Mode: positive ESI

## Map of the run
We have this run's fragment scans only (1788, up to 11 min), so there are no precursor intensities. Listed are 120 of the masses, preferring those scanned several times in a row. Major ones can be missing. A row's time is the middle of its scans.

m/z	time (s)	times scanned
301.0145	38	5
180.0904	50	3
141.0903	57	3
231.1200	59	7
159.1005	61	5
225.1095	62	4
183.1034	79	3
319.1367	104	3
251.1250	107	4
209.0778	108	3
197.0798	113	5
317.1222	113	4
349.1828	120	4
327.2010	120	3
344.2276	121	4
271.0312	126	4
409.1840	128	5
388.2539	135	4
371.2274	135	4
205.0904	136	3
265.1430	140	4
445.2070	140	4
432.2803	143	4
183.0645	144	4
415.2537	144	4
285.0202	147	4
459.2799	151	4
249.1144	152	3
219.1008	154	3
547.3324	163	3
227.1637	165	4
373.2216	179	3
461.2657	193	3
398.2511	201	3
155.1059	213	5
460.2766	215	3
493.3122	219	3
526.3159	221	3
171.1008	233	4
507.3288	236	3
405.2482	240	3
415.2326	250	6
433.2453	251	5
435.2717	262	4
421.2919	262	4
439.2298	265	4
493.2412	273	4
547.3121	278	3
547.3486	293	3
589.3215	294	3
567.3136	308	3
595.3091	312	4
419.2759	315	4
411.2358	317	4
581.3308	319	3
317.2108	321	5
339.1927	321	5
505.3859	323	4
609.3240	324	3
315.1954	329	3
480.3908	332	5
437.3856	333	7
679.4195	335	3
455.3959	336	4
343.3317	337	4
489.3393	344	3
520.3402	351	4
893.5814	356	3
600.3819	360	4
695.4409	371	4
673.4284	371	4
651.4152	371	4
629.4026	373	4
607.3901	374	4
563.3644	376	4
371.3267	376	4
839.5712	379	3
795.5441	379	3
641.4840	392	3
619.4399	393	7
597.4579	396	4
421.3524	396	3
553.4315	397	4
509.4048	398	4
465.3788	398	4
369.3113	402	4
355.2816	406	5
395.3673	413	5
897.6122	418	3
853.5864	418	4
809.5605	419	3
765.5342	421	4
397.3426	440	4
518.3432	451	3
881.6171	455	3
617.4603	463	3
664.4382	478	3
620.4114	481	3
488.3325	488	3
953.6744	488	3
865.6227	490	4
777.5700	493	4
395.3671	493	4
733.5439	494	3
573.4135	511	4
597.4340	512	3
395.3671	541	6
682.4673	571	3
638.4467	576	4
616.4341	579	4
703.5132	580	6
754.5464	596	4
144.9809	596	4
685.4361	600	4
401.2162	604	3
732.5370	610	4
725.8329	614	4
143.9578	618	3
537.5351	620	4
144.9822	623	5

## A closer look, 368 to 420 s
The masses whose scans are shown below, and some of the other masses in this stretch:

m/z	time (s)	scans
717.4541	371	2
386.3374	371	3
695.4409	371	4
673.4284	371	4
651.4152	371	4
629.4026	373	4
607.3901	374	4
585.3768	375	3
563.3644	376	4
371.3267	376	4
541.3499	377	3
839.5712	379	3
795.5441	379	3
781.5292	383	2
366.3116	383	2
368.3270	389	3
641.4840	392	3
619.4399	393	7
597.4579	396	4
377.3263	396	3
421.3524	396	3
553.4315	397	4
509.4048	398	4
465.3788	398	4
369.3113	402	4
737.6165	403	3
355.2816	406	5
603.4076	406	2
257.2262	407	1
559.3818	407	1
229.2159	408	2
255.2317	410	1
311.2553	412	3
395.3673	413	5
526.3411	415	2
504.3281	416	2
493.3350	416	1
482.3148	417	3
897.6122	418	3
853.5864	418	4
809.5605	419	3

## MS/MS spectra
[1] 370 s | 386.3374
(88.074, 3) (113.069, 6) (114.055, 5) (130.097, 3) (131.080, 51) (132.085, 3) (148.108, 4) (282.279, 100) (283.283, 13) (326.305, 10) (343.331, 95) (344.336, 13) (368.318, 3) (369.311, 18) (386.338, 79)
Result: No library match. Candidate ion formulas, none certain: C21H44N3O3+, score 0.95. Top candidate: [M+H]+ of C21H43N3O3. Assuming C21H44N3O3+: assigned product ions: 343.331 C20H43N2O2+, 326.305 C20H40NO2+, 282.279 C18H36NO+, 131.080 C5H11N2O2+, 114.055 C5H8NO2+. Mass differences fit HNCO to 343.331.

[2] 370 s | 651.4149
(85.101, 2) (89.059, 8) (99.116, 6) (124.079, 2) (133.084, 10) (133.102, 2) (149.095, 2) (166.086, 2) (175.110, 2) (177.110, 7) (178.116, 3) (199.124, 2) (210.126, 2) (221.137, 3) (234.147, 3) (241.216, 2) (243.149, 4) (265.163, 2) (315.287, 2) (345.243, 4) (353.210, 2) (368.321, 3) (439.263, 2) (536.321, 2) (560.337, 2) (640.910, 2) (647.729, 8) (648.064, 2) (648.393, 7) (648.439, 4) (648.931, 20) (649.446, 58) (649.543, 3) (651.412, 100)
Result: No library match. No confident formula. Low-mass fragments fit 99.116 C7H15+, 89.059 C4H9O2+.

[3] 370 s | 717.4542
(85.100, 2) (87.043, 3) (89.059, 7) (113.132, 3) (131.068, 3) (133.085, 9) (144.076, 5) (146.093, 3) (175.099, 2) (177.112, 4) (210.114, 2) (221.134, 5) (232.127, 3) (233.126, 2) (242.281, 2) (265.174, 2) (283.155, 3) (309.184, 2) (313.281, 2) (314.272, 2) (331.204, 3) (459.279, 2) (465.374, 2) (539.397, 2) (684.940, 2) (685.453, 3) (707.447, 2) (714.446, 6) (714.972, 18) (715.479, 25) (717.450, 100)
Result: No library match. No confident formula. Low-mass fragments fit 144.076 C5H10N3O2+, 133.085 C6H13O3+, 113.132 C8H17+, 89.059 C4H9O2+, 85.100 C6H13+. Possible markers: 133.085 (polyethylene glycol unit), 89.059 (polyethylene glycol unit).

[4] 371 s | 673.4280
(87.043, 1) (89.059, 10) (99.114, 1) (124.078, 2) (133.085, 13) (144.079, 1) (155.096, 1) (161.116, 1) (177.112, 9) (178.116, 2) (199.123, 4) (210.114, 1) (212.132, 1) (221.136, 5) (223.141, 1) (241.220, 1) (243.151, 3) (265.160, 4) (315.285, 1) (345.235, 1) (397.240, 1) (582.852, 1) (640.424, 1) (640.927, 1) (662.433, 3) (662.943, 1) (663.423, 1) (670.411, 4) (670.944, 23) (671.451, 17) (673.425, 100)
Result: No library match. No confident formula. Low-mass fragments fit 161.116 C8H17O3+, 89.059 C4H9O2+. Possible markers: 89.059 (polyethylene glycol unit).

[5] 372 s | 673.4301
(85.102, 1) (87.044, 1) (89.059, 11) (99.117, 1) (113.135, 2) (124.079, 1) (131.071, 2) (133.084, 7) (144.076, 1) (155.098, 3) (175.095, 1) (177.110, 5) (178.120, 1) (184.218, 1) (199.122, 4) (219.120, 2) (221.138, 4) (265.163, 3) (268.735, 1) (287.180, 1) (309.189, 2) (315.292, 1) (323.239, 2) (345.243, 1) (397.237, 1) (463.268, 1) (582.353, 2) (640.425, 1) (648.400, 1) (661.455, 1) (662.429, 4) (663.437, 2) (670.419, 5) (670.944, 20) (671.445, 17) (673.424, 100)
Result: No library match. No confident formula. Low-mass fragments fit 99.117 C7H15+, 89.059 C4H9O2+, 87.044 C4H7O2+. Possible markers: 89.059 (polyethylene glycol unit).

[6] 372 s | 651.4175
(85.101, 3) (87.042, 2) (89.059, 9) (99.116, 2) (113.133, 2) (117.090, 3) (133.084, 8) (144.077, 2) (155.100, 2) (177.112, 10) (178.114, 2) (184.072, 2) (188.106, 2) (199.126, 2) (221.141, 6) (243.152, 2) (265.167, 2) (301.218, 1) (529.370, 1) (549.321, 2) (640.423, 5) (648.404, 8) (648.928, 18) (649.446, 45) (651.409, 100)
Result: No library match. No confident formula. Low-mass fragments fit 89.059 C4H9O2+, 85.101 C6H13+. Possible markers: 89.059 (polyethylene glycol unit).

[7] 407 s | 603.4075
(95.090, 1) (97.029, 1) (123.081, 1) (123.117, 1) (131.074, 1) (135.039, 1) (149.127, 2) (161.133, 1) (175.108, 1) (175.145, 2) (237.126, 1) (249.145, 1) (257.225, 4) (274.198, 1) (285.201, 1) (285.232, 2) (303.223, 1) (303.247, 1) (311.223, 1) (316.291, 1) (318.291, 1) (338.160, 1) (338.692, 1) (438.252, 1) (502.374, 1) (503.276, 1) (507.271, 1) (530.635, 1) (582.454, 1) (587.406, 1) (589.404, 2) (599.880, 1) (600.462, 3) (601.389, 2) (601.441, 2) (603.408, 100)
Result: Tentative composition C30H60NaO10+. Another ion of the same compound would help confirm this.

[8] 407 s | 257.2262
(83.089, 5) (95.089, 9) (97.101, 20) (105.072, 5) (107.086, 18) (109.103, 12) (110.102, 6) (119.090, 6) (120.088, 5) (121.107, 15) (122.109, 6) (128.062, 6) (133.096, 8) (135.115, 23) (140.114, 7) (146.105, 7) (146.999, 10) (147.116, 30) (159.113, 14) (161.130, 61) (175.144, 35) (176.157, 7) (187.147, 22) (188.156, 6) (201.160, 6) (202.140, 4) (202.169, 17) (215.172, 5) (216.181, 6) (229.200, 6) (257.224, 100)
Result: Tentative composition C19H29+.

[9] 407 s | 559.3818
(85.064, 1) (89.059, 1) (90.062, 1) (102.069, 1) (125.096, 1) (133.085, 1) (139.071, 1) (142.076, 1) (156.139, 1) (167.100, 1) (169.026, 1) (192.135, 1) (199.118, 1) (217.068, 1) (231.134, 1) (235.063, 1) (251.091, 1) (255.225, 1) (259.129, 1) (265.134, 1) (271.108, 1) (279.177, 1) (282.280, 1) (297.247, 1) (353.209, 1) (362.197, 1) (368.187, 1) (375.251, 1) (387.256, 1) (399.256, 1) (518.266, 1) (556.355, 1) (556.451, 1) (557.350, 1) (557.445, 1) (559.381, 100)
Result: Tentative composition C28H56NaO9+. A better scan would help confirm this.

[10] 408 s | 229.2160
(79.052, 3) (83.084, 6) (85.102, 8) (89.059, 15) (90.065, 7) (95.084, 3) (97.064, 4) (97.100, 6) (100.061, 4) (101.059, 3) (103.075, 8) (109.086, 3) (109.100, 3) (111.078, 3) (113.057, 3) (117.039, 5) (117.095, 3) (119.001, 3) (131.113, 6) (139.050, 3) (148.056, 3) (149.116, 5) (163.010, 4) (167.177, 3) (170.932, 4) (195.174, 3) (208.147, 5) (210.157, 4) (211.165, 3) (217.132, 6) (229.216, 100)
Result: The ion is C14H29O2+.

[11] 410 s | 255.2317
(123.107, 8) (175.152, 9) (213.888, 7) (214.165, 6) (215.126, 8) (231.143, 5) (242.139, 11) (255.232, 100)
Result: Tentative composition C16H31O2+.

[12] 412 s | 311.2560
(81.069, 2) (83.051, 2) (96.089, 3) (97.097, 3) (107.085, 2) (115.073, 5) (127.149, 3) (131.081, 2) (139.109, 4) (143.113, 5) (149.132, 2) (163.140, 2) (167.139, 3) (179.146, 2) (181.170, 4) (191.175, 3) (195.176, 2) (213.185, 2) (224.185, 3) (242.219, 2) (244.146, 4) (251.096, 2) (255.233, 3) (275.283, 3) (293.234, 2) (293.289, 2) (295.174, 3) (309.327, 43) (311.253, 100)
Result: Tentative composition C17H36NaO3+. Another ion of the same compound would help confirm this.

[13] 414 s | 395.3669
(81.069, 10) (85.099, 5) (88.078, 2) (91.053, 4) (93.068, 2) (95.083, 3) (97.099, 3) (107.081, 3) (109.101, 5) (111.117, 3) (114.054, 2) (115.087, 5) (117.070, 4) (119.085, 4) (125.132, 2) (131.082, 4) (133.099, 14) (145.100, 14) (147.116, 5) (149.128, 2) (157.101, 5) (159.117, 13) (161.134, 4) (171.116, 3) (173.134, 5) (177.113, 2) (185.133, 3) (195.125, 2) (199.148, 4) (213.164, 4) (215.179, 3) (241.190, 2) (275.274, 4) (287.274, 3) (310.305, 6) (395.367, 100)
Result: The ion is C29H47+. A better scan would help confirm this.

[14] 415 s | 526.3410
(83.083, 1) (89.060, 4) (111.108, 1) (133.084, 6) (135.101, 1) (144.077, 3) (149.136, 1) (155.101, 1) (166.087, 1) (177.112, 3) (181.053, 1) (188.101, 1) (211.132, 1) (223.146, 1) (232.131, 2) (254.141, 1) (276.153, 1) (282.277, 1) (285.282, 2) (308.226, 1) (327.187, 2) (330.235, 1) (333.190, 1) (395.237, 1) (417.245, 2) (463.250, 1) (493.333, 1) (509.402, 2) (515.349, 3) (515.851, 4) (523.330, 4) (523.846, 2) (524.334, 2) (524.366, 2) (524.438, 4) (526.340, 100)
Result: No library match. No confident formula. Low-mass fragments fit 135.101 C6H15O3+, 89.060 C4H9O2+. Possible markers: 89.060 (polyethylene glycol unit).

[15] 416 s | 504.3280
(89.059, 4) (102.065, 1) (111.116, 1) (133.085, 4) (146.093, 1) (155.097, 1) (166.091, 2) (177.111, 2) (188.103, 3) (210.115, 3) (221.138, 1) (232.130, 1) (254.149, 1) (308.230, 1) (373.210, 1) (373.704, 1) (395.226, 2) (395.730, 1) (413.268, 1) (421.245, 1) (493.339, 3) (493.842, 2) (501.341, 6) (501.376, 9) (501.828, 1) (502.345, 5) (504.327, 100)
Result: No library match. No confident formula. Low-mass fragments fit 133.085 C6H13O3+, 111.116 C8H15+, 89.059 C4H9O2+. Possible markers: 133.085 (polyethylene glycol unit), 89.059 (polyethylene glycol unit).

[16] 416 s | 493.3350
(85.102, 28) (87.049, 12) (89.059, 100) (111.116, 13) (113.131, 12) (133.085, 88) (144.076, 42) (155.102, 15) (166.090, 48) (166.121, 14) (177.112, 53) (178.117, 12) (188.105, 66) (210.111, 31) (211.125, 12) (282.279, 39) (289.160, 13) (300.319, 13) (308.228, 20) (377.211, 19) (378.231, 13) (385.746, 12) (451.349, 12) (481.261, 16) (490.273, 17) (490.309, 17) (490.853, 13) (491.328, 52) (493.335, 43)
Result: Tentative composition C25H49O9+. A better scan would help confirm this.

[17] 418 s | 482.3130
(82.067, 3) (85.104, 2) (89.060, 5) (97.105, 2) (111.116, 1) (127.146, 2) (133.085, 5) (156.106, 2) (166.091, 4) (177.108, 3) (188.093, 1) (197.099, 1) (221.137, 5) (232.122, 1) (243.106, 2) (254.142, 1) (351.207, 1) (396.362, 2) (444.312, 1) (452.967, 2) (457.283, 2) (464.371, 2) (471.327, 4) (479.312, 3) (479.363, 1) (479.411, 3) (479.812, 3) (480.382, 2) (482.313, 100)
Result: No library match. No confident formula. Low-mass fragments fit 133.085 C6H13O3+, 111.116 C8H15+, 89.060 C4H9O2+. Possible markers: 133.085 (polyethylene glycol unit), 89.060 (polyethylene glycol unit).

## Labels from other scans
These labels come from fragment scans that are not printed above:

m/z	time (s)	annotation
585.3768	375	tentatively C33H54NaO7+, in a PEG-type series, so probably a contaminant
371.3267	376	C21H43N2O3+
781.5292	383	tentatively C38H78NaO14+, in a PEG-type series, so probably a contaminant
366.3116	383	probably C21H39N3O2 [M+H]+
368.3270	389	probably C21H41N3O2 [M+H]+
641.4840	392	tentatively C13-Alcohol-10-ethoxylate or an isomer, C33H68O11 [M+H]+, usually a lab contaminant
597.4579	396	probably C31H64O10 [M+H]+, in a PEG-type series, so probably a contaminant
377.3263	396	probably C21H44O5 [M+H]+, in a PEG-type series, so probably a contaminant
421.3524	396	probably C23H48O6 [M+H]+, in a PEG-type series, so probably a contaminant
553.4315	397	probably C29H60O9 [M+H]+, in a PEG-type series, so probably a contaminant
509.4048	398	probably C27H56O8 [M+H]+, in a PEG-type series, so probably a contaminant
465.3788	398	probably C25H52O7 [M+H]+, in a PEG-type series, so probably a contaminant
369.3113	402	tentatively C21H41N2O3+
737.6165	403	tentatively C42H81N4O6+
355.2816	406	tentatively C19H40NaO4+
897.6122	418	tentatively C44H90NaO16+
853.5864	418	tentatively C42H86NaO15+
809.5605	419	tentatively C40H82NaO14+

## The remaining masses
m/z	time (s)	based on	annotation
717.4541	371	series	probably a PEG-type polymer or detergent, one of a series 44.026 Da apart in neutral mass
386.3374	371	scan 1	no label
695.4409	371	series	probably a PEG-type polymer or detergent, one of a series 44.026 Da apart in neutral mass
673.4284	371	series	probably a PEG-type polymer or detergent, one of a series 44.026 Da apart in neutral mass
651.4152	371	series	probably a PEG-type polymer or detergent, one of a series 44.026 Da apart in neutral mass
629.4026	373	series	probably a PEG-type polymer or detergent, one of a series 44.026 Da apart in neutral mass
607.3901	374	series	probably a PEG-type polymer or detergent, one of a series 44.026 Da apart in neutral mass
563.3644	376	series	probably a PEG-type polymer or detergent, one of a series 44.026 Da apart in neutral mass
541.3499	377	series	probably a PEG-type polymer or detergent, one of a series 44.026 Da apart in neutral mass
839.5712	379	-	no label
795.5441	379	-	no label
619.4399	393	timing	probably [M+Na]+ of the molecule that gives 597.4579 (C31H64O10), in a PEG-type series, so probably a contaminant
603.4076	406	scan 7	tentatively C30H60NaO10+
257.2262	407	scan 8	tentatively C19H29+
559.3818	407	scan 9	tentatively C28H56NaO9+
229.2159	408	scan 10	probably C14H29O2+
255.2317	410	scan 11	tentatively C16H31O2+
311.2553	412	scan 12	tentatively C17H36NaO3+
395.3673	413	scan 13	probably C29H47+
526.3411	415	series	probably a PEG-type polymer or detergent, one of a series 44.026 Da apart in neutral mass
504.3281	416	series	probably a PEG-type polymer or detergent, one of a series 44.026 Da apart in neutral mass
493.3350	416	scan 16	tentatively C25H49O9+
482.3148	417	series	probably a PEG-type polymer or detergent, one of a series 44.026 Da apart in neutral mass

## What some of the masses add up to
- At 396 s, 2 masses probably come from one molecule, C31H64O10, in a PEG-type series, so probably a contaminant: 597.4579 [M+H]+ and 619.4399 [M+Na]+.